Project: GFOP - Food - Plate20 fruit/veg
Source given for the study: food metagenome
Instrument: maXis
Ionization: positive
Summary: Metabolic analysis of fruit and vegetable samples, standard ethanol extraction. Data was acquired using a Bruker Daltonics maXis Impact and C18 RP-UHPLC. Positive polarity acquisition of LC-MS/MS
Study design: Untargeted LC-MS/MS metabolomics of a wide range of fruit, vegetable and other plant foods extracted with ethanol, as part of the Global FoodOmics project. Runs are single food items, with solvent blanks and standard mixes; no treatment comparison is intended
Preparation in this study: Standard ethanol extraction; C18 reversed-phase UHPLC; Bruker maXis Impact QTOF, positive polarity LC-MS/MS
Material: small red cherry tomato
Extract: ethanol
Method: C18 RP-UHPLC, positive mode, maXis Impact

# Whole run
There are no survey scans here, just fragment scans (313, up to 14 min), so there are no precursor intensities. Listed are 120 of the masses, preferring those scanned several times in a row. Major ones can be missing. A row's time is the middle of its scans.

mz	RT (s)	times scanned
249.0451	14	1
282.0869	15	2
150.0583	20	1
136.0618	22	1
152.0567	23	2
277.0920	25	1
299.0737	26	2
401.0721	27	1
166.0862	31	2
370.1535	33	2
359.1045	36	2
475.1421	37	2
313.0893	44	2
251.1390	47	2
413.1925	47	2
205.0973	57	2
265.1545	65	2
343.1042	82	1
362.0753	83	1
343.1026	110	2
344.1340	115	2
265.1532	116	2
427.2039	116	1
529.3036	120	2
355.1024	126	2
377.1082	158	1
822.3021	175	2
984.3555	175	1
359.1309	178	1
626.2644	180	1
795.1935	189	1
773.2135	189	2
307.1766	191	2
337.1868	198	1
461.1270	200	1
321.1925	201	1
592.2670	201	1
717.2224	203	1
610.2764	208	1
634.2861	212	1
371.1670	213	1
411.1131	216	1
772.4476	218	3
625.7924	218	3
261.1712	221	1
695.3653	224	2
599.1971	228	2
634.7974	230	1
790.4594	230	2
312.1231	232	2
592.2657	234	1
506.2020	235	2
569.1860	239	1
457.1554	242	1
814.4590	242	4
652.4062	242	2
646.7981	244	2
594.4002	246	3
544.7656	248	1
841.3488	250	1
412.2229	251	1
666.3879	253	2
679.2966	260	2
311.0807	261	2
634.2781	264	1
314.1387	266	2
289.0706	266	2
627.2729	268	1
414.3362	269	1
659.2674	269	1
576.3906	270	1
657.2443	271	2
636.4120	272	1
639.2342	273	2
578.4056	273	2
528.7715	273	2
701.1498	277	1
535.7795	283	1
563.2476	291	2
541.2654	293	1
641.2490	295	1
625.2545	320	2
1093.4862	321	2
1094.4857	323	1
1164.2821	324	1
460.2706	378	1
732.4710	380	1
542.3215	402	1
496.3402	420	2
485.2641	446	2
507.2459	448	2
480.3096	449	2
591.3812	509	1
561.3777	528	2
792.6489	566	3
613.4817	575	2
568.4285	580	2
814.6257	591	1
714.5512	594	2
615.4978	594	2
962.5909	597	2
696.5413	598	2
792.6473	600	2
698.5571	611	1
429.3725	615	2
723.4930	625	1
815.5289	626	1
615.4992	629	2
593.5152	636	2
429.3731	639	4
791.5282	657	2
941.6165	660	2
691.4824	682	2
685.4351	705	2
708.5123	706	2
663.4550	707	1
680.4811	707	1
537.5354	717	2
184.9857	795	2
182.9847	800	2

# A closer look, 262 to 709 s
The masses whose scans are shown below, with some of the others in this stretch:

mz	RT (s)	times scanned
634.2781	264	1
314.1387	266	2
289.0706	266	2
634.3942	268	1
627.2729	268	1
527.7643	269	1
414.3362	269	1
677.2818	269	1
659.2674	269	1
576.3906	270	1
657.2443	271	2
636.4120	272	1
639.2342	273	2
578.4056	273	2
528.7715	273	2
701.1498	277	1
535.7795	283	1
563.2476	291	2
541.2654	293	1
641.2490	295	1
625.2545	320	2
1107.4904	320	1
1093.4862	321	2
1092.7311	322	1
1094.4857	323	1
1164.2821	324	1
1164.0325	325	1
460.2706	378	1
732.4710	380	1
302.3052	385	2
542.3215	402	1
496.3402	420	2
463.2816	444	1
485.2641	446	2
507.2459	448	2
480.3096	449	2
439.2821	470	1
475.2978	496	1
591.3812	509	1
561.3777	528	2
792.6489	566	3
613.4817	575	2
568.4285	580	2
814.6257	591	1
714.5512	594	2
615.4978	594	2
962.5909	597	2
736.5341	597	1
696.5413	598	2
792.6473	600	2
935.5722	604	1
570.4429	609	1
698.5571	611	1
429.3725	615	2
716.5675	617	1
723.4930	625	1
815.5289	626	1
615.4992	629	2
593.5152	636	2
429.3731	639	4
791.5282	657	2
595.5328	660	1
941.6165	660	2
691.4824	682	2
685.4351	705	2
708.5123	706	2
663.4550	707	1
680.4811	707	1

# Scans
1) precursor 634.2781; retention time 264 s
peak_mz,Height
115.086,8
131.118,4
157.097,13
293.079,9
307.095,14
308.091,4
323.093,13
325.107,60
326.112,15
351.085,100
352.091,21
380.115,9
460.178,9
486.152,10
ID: Ion C34H40N3O9+, likely [M+H]+ of C34H39N3O9; structure open.
Annotated peaks:
- 115.086 C5H11N2O+
- 131.118 C6H15N2O+
- 157.097 C7H13N2O2+
- 307.095 C17H13N3O3+•
- 308.091 C18H14NO4+
- 325.107 C19H17O5+

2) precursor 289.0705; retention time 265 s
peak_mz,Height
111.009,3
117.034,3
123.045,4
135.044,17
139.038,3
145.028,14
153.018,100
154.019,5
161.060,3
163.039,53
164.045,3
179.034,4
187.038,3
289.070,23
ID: Level 2: Eriodictyol | C15H12O6 | [M+H]+ | O=C1CC(c2ccc(O)c(O)c2)Oc2cc(O)cc(O)c21 Ambiguous: 3-(3,4-Dihydroxyphenyl)-1-(2,4,6-trihydroxyphenyl)prop-2-en-1-one (O=C(C=Cc1ccc(O)c(O)c1)c1c(O)cc(O)cc1O) fits too. Compound class: Flavonoids.
Annotated peaks:
- 117.034 C8H5O+ (loss of C7H8O5)
- 123.045 C7H7O2+ (loss of C8H6O4)
- 135.044 C8H7O2+ (loss of C7H6O4)
- 145.028 C9H5O2+ (loss of C6H8O4)
- 153.018 C7H5O4+ (loss of C8H8O2)
- 161.060 C10H9O2+ (loss of C5H4O4)
- 163.039 C9H7O3+ (loss of C6H6O3)
- 179.034 C9H7O4+ (loss of C6H6O2)
- 289.070 precursor

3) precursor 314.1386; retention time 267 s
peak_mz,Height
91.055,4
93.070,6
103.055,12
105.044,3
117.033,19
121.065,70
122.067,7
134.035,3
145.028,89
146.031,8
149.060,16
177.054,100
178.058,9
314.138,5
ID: Neutral formula C18H19NO4 ([M+H]+); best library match feruloyltyramine, SMILES c1cc(O)ccc1CCNC(=O)C=Cc1ccc(O)c(OC)c1. Compound class: Phenols.
Annotated peaks:
- 91.055 C7H7+ benzyl/tropylium
- 93.070 C7H9+
- 103.055 C8H7+
- 117.033 C8H5O+ (loss of C10H15NO3)
- 121.065 C8H9O+ (loss of C10H11NO3)
- 145.028 C9H5O2+ (loss of C9H15NO2)
- 149.060 C9H9O2+ (loss of C9H11NO2)
- 177.054 C10H9O3+ feruloyl acylium
- 314.138 precursor

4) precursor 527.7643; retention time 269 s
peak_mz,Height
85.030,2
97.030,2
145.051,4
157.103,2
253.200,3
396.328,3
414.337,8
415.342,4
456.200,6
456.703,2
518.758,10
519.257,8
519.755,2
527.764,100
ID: By mass alone: 145.051 C7H5N4+.

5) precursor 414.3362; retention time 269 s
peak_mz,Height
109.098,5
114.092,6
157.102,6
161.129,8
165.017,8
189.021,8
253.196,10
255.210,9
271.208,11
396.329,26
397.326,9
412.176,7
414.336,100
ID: The ion is C27H44NO2+.

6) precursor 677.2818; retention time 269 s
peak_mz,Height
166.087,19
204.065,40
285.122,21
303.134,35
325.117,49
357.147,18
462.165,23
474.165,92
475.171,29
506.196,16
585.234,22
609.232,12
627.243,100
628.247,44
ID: Ion C35H41N4O10+, likely [M+H]+ of C35H40N4O10; structure open. Likely class: Tetrapyrroles and derivatives.
Ranked candidates for C35H40N4O10 [M+H]+:
- Ep-PxB-3, COC(=O)C1C(=O)c2c([nH]c(Cc3[nH]c(C=O)c(C)c3CCO)c2C)C1c1[nH]c(C=C2NC(=O)C(C(O)CO)=C2C)c(C)c1CCC(=O)O (in silico) 11%
- not listed 89%
Annotated peaks:
- 166.087 C9H12NO2+
- 204.065 C11H10NO3+
- 303.134 C16H19N2O4+
- 325.117 C15H19NO7+•
- 462.165 C25H24N3O6+
- 474.165 C26H24N3O6+
- 506.196 C32H28NO5+
- 585.234 C32H33N4O7+ (loss of C3H8O3)
- 609.232 C31H35N3O10+•
- 627.243 C34H35N4O8+

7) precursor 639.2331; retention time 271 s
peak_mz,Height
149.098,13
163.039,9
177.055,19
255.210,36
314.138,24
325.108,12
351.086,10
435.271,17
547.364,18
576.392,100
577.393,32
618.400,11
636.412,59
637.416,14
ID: The ion is C36H35N2O9+. Another ion of the same compound would help confirm this. Much of the strong signal is not assigned to this ion.

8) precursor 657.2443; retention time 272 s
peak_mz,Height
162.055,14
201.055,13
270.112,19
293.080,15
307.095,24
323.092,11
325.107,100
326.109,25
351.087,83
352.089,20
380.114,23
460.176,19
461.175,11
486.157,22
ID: Ion C36H37N2O10+, likely [M+H]+ of C36H36N2O10; structure open.
Ranked candidates for C36H36N2O10 [M+H]+:
- COc1cc(C2Oc3c(OC)cc(C=CC(=O)NCC(O)c4ccc(O)cc4)cc3C2C(=O)NCC(O)c2ccc(O)cc2)ccc1O (in silico) 20%
- not listed 80%
Annotated peaks:
- 162.055 C9H8NO2+
- 201.055 C12H9O3+
- 270.112 C16H16NO3+
- 293.080 C18H13O4+
- 307.095 C19H15O4+
- 323.092 C19H15O5+
- 325.107 C19H17O5+
- 351.087 C20H15O6+
- 380.114 C24H16N2O3+•
- 460.176 C27H26NO6+ (loss of C9H11NO4)
- 461.175 C31H25O4+ (loss of C5H12N2O6)

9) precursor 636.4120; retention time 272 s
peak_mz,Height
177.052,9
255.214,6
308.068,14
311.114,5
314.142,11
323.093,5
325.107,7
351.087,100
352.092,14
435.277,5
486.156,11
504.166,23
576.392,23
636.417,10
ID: The ion is C35H58NO9+. This scan alone may not settle the call. Much of the strong signal is not assigned to this ion.

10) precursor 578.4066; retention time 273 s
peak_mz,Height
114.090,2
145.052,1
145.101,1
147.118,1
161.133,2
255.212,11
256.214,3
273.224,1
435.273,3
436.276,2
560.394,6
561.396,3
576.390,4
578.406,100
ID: By mass alone: 161.133 C12H17+, 145.101 C11H13+.

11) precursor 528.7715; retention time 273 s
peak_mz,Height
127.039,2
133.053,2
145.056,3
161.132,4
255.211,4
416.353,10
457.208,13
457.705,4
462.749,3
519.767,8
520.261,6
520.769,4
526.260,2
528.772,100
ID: By mass alone: 161.132 C12H17+, 127.039 C6H7O3+.

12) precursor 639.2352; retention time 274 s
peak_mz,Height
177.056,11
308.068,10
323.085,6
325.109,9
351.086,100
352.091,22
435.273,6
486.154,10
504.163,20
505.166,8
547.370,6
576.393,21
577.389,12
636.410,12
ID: Tentative composition C36H35N2O9+. Another ion of the same compound would help confirm this.
Annotated peaks:
- 177.056 C13H7N+•
- 351.086 C20H15O6+
- 486.154 C28H24NO7+ (loss of C8H11NO2)
- 504.163 C28H26NO8+ (loss of C8H9NO)

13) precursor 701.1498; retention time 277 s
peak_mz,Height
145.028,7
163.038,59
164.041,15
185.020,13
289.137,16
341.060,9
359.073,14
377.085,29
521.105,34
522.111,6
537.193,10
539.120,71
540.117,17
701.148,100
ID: Tentatively 3,4,5-tricaffeoylquinic acid, O=C(C=Cc1ccc(O)c(O)c1)OC1CC(O)(C(=O)O)CC(OC(=O)C=Cc2ccc(O)c(O)c2)C1OC(=O)C=Cc1ccc(O)c(O)c1 (C34H30O15, [M+Na]+). Likely class: Organooxygen compounds.
Ranked candidates for C34H30O15 [M+Na]+:
- 3,4,5-tricaffeoylquinic acid, O=C(C=Cc1ccc(O)c(O)c1)OC1CC(O)(C(=O)O)CC(OC(=O)C=Cc2ccc(O)c(O)c2)C1OC(=O)C=Cc1ccc(O)c(O)c1 51%
- 1,3,5-Tricaffeoylquinic acid, O=C(C=Cc1ccc(O)c(O)c1)OC1CC(OC(=O)C=Cc2ccc(O)c(O)c2)(C(=O)O)CC(OC(=O)C=Cc2ccc(O)c(O)c2)C1O 11%
- O=C(C=Cc1ccc(O)c(O)c1)OC1CC(OC(=O)C=Cc2ccc(O)c(O)c2)(C(=O)O)CC(O)C1OC(=O)C=Cc1ccc(O)c(O)c1 5%
- O=C(C=Cc1ccc(O)c(O)c1)OC1CCC(O)(C(=O)O)C(OC(=O)C=Cc2ccc(O)c(O)c2)C1OC(=O)C=Cc1ccc(O)c(O)c1 5%
- not listed 28%
Annotated peaks:
- 145.028 C9H5O2+
- 163.038 C9H7O3+
- 185.020 C9H6NaO3+
- 359.073 C16H16NaO8+
- 377.085 C18H17O9+
- 521.105 C25H22NaO11+ (loss of C9H8O4)
- 539.120 C27H23O12+ (loss of C7H7NaO3)
- 701.148 precursor

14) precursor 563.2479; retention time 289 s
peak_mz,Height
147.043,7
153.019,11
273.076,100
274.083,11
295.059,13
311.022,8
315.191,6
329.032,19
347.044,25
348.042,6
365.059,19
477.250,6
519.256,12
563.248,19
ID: Tentative composition C27H40NaO11+. Another ion of the same compound would help confirm this.
Annotated peaks:
- 147.043 C9H7O2+
- 153.019 C7H5O4+
- 273.076 C15H13O5+
- 274.083 C15H14O5+•
- 295.059 C17H11O5+
- 519.256 C26H40NaO9+ (loss of CO2)
- 563.248 precursor

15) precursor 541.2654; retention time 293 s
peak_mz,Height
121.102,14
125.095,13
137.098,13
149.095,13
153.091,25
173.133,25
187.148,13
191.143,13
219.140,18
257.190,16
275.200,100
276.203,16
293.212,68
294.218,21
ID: The ion is C27H41O11+.
Annotated peaks:
- 149.095 C10H13O+
- 153.091 C9H13O2+
- 173.133 C13H17+
- 187.148 C14H19+
- 191.143 C13H19O+
- 257.190 C18H25O+
- 275.200 C18H27O2+
- 293.212 C18H29O3+
- 294.218 C18H30O3+•

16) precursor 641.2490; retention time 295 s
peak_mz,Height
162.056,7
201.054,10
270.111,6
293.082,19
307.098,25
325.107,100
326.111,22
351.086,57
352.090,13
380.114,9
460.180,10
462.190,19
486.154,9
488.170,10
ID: Ion C36H37N2O9+, likely [M+H]+ of C36H36N2O9; structure open. Likely class: 2-arylbenzofuran flavonoids.
Ranked candidates for C36H36N2O9 [M+H]+:
- COc1cc(C2Oc3c(OC)cc(C=CC(=O)NCCc4ccc(O)cc4)cc3C2C(=O)NCC(O)c2ccc(O)cc2)ccc1O (in silico) 15%
- not listed 85%
Annotated peaks:
- 201.054 C12H9O3+
- 293.082 C18H13O4+
- 307.098 C22H13NO+•
- 325.107 C19H17O5+
- 351.086 C20H15O6+
- 380.114 C21H18NO6+
- 462.190 C27H28NO6+ (loss of C9H9NO3)
- 486.154 C28H24NO7+ (loss of C8H13NO2)
- 488.170 C28H26NO7+ (loss of C8H11NO2)

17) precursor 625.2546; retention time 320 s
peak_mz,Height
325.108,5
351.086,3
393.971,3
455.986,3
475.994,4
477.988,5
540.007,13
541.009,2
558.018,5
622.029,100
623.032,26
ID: Tentative composition C36H37N2O8+. Much of the strong signal is not assigned to this ion.

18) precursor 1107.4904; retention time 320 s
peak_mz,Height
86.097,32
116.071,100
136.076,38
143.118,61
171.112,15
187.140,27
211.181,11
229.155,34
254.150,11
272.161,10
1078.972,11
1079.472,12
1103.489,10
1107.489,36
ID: By mass alone: 143.118 C7H15N2O+, 136.076 C8H10NO+.

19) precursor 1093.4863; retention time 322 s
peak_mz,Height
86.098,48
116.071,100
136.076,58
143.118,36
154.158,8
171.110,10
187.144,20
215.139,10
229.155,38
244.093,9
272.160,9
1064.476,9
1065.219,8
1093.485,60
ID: By mass alone: 143.118 C7H15N2O+, 116.071 C5H10NO2+.

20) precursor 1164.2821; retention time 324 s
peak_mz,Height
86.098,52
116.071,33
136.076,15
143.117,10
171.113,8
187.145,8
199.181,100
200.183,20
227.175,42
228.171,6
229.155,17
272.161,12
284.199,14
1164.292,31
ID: By mass alone: 171.113 C8H15N2O2+, 136.076 C8H10NO+, 116.071 C5H10NO2+.

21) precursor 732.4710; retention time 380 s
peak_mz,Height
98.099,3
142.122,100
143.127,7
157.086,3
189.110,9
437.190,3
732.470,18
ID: [M+H]+ of C41H65NO10; a weak lead is Spinosyn A, CCC1CCCC(OC2CCC(N(C)C)C(C)O2)C(C)C(=O)C2=CC3C(C=CC4CC(OC5OC(C)C(OC)C(OC)C5OC)CC43)C2CC(=O)O1 or something close to it. Likely class: Organooxygen compounds.
Annotated peaks:
- 142.122 C8H16NO+
- 732.470 precursor

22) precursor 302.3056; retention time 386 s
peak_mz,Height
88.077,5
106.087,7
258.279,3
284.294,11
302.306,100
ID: The ion is C18H40NO2+.
Annotated peaks:
- 258.279 C16H36NO+ (loss of C2H4O)
- 284.294 C18H38NO+ (loss of H2O)
- 302.306 precursor

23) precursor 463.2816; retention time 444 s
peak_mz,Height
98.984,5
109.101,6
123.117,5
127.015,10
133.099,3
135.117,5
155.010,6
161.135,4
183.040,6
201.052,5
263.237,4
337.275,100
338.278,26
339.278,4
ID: [M+H]+ of C23H43O7P; a weak lead is CCCCCC=CCC=CCCCCCCCC(=O)OCC(O)COP(=O)(O)OCC or something close to it. Likely class: Glycerophospholipids.
Ranked candidates for C23H43O7P [M+H]+:
- CCCCCC=CCC=CCCCCCCCC(=O)OCC(O)COP(=O)(O)OCC 41%
- CCCCCC=CCC=CCCCCCCCC(=O)OC(CO)COP(=O)(O)OCC (in silico) 5%
- not listed 54%
Annotated peaks:
- 98.984 H4O4P+
- 109.101 C8H13+
- 123.117 C9H15+
- 127.015 C2H8O4P+
- 135.117 C10H15+
- 155.010 C3H8O5P+
- 201.052 C5H14O6P+
- 263.237 C18H31O+
- 337.275 C21H37O3+ (loss of C2H7O4P)

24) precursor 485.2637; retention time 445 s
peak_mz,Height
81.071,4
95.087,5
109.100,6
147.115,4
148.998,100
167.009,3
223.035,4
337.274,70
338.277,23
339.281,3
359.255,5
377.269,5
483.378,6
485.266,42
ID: Appears at about the same time as scan 23, and the two masses fit one molecule, C23H43O7P, as [M+H]+ there and [M+Na]+ here. [M+Na]+ of C23H43O7P; a weak lead is CCCCCC=CCC=CCCCCCCCC(=O)OCC(O)COP(=O)(O)OCC or something close to it. Likely class: Glycerophospholipids.
Ranked candidates for C23H43O7P [M+Na]+:
- CCCCCC=CCC=CCCCCCCCC(=O)OCC(O)COP(=O)(O)OCC 35%
- CCCCCC=CCC=CCCCCCCCC(=O)OCC(O)COP(=O)(OC)OC (in silico) 7%
- not listed 58%
Annotated peaks:
- 148.998 C2H7NaO4P+
- 223.035 C5H13NaO6P+
- 337.274 C21H37O3+ (loss of C2H6NaO4P)
- 359.255 C21H36NaO3+ (loss of C2H7O4P)
- 377.269 C23H37O4+
- 485.266 precursor

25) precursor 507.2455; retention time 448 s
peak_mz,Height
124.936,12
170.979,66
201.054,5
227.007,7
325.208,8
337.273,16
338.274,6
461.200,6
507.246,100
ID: Appears at about the same time as scan 23, and the two masses fit one molecule, C23H43O7P, as [M+H]+ there and [M+2Na-H]+ here. Going by this scan only: Ranked ion formulas (unconfirmed): C25H39N4O3S2+ 0.10.

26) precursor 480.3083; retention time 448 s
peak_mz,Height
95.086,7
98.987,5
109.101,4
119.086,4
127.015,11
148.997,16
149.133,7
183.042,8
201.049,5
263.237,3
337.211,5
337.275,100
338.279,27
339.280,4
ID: Ion C23H47NO7P+, likely [M+NH4]+ of C23H43O7P; structure open. Likely class: Glycerophospholipids.
Ranked candidates for C23H43O7P [M+NH4]+:
- CCCCCC=CCC=CCCCCCCCC(=O)OCC(O)COP(=O)(O)OCC 45%
- CCCCCC=CCC=CCCCCCCCC(=O)OCC(O)COP(=O)(OC)OC (in silico) 6%
- not listed 49%
Annotated peaks:
- 95.086 C7H11+
- 109.101 C8H13+
- 127.015 C2H8O4P+
- 149.133 C11H17+
- 183.042 C5H12O5P+
- 337.275 C21H37O3+

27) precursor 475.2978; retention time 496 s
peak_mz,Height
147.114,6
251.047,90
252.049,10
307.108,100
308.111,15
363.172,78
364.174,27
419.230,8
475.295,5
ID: Ion C28H44O4P+, likely [M+H]+ of C28H43O4P; structure open. Likely class: Organic phosphoric acids and derivatives.
Annotated peaks:
- 251.047 C12H12O4P+
- 307.108 C16H20O4P+ (loss of C12H24)
- 363.172 C20H28O4P+ (loss of C8H16)
- 475.295 precursor

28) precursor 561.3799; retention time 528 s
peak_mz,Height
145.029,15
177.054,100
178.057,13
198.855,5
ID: Tentatively COc1cc(C=CC(=O)OCC2COC(=O)CCCCCCCCCCCCCCCCCCCO2)ccc1O (C33H52O7, [M+H]+).
Ranked candidates for C33H52O7 [M+H]+:
- COc1cc(C=CC(=O)OCC2COC(=O)CCCCCCCCCCCCCCCCCCCO2)ccc1O 53%
- not listed 47%
Annotated peaks:
- 145.029 C9H5O2+
- 177.054 C10H9O3+

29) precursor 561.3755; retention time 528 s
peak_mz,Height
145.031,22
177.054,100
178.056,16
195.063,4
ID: Tentatively COc1cc(C=CC(=O)OCC2COC(=O)CCCCCCCCCCCCCCCCCCCO2)ccc1O (C33H52O7, [M+H]+).
Ranked candidates for C33H52O7 [M+H]+:
- COc1cc(C=CC(=O)OCC2COC(=O)CCCCCCCCCCCCCCCCCCCO2)ccc1O 53%
- not listed 47%
Annotated peaks:
- 177.054 C10H9O3+

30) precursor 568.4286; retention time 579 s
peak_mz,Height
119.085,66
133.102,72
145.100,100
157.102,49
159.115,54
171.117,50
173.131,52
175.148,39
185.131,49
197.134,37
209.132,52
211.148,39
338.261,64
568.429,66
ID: By mass alone: 171.117 C13H15+, 119.085 C9H11+.

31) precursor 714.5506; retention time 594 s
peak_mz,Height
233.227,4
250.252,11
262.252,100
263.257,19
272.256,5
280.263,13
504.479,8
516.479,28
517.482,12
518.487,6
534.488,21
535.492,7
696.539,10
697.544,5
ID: A weak lead: HexCer 34:2;O3, C40H75NO9, [M+H]+.
Annotated peaks:
- 250.252 C17H32N+
- 262.252 C18H32N+
- 280.263 C18H34NO+
- 504.479 C33H62NO2+
- 534.488 C34H64NO3+ (loss of C6H12O6)
- 696.539 C40H74NO8+ (loss of H2O)

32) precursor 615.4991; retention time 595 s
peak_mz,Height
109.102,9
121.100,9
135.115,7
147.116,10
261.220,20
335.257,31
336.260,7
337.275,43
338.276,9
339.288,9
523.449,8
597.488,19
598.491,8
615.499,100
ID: Tentative composition C39H67O5+.
Annotated peaks:
- 109.102 C8H13+
- 121.100 C9H13+
- 147.116 C11H15+
- 335.257 C21H35O3+
- 337.275 C21H37O3+
- 523.449 C36H59O2+ (loss of C3H8O3)
- 597.488 C39H65O4+ (loss of H2O)
- 615.499 precursor

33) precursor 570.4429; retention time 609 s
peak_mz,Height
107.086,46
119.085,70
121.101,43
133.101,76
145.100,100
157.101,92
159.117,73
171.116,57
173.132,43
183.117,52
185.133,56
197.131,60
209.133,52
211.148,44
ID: By mass alone: 173.132 C13H17+, 159.117 C12H15+, 157.101 C12H13+, 133.101 C10H13+, 121.101 C9H13+, 119.085 C9H11+, 107.086 C8H11+.

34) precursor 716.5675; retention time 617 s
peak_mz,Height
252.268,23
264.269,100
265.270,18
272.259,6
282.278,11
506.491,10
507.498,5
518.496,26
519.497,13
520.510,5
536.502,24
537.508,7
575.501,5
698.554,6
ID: Ion C40H78NO9+, likely [M+H]+ of C40H77NO9; structure open. Likely class: Sphingolipids.
Annotated peaks:
- 252.268 C17H34N+
- 264.269 C18H34N+
- 272.259 C16H34NO2+
- 282.278 C18H36NO+
- 506.491 C33H64NO2+
- 520.510 C34H66NO2+ (loss of C6H12O7)
- 536.502 C34H66NO3+ (loss of C6H12O6)
- 575.501 C37H67O4+
- 698.554 C40H76NO8+ (loss of H2O)

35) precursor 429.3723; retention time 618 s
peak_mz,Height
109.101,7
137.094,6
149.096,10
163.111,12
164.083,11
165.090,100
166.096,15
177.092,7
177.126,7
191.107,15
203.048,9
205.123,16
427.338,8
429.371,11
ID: Ion C29H49O2+, likely [M+H]+ of C29H48O2; structure open.

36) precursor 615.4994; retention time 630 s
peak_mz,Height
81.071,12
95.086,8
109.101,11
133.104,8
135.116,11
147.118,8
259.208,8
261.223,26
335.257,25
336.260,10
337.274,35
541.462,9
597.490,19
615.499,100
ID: The ion is C39H67O5+. This scan alone may not settle the call.

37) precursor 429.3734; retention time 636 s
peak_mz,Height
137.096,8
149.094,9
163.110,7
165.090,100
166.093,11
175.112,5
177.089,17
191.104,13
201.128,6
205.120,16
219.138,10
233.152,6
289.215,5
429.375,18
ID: Ion C29H49O2+, likely [M+H]+ of C29H48O2; structure open. Likely class: Prenol lipids.
Annotated peaks:
- 137.096 C9H13O+
- 165.090 C10H13O2+
- 175.112 C12H15O+
- 201.128 C14H17O+
- 219.138 C14H19O2+
- 289.215 C19H29O2+ (loss of C10H20)
- 429.375 precursor

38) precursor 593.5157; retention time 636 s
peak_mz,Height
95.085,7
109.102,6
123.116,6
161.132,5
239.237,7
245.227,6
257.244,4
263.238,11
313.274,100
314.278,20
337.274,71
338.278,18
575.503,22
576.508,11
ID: Tentative composition C37H69O5+.
Annotated peaks:
- 95.085 C7H11+
- 109.102 C8H13+
- 123.116 C9H15+
- 161.132 C12H17+
- 239.237 C16H31O+
- 313.274 C19H37O3+
- 337.274 C21H37O3+
- 575.503 C37H67O4+ (loss of H2O)

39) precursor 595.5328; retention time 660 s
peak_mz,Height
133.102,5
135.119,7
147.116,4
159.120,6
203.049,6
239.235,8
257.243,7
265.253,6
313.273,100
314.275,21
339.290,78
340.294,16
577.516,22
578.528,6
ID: Tentative composition C37H71O5+.
Annotated peaks:
- 133.102 C10H13+
- 147.116 C11H15+
- 265.253 C18H33O+
- 313.273 C19H37O3+
- 339.290 C21H39O3+

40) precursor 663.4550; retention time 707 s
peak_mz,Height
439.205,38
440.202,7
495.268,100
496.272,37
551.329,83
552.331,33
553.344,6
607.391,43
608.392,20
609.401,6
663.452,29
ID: [M+H]+, C42H63O4P, CC(C)(C)c1ccc(OP(=O)(Oc2ccc(C(C)(C)C)cc2C(C)(C)C)Oc2ccc(C(C)(C)C)cc2C(C)(C)C)c(C(C)(C)C)c1, Tris(2,4-di-tert-butylphenyl)phosphate [level 2] Regioisomers cannot be ruled out by MS2. Class: Organic acids and derivatives / Organic phosphoric acids and derivatives.
Annotated peaks:
- 551.329 C34H48O4P+ (loss of C8H16)
- 607.391 C38H56O4P+ (loss of C4H8)
- 663.452 precursor

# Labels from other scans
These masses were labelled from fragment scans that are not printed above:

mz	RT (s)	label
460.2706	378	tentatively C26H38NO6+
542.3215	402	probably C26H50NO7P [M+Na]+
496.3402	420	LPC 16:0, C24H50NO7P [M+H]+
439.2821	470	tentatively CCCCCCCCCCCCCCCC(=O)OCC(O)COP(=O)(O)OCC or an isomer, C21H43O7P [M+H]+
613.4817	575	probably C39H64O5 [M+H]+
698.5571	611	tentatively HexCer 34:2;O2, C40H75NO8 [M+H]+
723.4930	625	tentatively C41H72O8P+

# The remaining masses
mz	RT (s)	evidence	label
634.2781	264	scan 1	probably C34H39N3O9 [M+H]+
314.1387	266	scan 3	putatively feruloyltyramine, C18H19NO4 [M+H]+
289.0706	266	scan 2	putatively Eriodictyol or an isomer, C15H12O6 [M+H]+
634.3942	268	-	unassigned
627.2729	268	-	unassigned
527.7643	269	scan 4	unassigned
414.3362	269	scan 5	probably C27H44NO2+
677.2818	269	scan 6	probably C35H40N4O10 [M+H]+
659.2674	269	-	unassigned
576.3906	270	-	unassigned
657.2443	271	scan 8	probably C36H36N2O10 [M+H]+
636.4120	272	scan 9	probably C35H58NO9+ (the spectrum may be mixed)
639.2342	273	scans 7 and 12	probably C36H35N2O9+ (the spectrum may be mixed)
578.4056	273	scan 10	unassigned
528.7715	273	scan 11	unassigned
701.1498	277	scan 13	tentatively 3,4,5-tricaffeoylquinic acid, C34H30O15 [M+Na]+
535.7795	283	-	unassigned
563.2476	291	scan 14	tentatively C27H40NaO11+
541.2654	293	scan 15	C27H41O11+
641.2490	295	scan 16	probably C36H36N2O9 [M+H]+
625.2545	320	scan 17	tentatively C36H37N2O8+ (the spectrum may be mixed)
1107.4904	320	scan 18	unassigned
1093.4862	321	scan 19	unassigned
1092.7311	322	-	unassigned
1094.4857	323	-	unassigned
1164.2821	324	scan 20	unassigned
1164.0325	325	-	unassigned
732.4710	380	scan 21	tentatively Spinosyn A or an isomer, C41H65NO10 [M+H]+
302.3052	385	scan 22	C18H40NO2+
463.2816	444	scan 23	tentatively CCCCCC=CCC=CCCCCCCCC(=O)OCC(O)COP(=O)(O)OCC or an isomer, C23H43O7P [M+H]+
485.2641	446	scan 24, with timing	probably [M+Na]+ of the molecule that gives 463.2816 (tentatively CCCCCC=CCC=CCCCCCCCC(=O)OCC(O)COP(=O)(O)OCC or an isomer)
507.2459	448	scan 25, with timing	probably [M+2Na-H]+ of the molecule that gives 463.2816 (tentatively CCCCCC=CCC=CCCCCCCCC(=O)OCC(O)COP(=O)(O)OCC or an isomer)
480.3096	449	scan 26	probably C23H43O7P [M+NH4]+
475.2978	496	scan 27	probably C28H43O4P [M+H]+
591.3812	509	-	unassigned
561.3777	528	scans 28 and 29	tentatively COc1cc(C=CC(=O)OCC2COC(=O)CCCCCCCCCCCCCCCCCCCO2)ccc1O, C33H52O7 [M+H]+
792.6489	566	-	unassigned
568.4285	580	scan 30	unassigned
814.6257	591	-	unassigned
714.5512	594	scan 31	tentatively HexCer 34:2;O3, C40H75NO9 [M+H]+
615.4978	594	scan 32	tentatively C39H67O5+
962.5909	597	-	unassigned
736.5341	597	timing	probably [M+Na]+ of the molecule that gives 714.5512 (tentatively HexCer 34:2;O3)
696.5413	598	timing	probably [M+H-H2O]+ of the molecule that gives 714.5512 (tentatively HexCer 34:2;O3)
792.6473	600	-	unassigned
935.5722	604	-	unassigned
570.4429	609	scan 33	unassigned
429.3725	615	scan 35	probably C29H48O2 [M+H]+
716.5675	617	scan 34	probably C40H77NO9 [M+H]+
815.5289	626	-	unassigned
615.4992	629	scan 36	probably C39H67O5+
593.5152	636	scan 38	tentatively C37H69O5+
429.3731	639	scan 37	probably C29H48O2 [M+H]+
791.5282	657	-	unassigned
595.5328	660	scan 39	tentatively C37H71O5+
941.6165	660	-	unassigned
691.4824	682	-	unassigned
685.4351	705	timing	probably [M+Na]+ of the molecule that gives 663.4550 (putatively Tris(2,4-di-tert-butylphenyl)phosphate), usually a lab contaminant
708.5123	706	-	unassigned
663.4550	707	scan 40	putatively Tris(2,4-di-tert-butylphenyl)phosphate, C42H63O4P [M+H]+, usually a lab contaminant
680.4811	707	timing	probably [M+NH4]+ of the molecule that gives 663.4550 (putatively Tris(2,4-di-tert-butylphenyl)phosphate), usually a lab contaminant

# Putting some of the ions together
- At 444 s, 3 masses probably come from one molecule, tentatively CCCCCC=CCC=CCCCCCCCC(=O)OCC(O)COP(=O)(O)OCC or an isomer (C23H43O7P): 463.2816 [M+H]+, 485.2641 [M+Na]+ and 507.2459 [M+2Na-H]+.
- At 594 s, 3 masses probably come from one molecule, tentatively HexCer 34:2;O3 (C40H75NO9): 714.5512 [M+H]+, 736.5341 [M+Na]+ and 696.5413 [M+H-H2O]+.
- At 707 s, 3 masses probably come from one molecule, putatively Tris(2,4-di-tert-butylphenyl)phosphate (C42H63O4P), usually a lab contaminant: 663.4550 [M+H]+, 685.4351 [M+Na]+ and 680.4811 [M+NH4]+.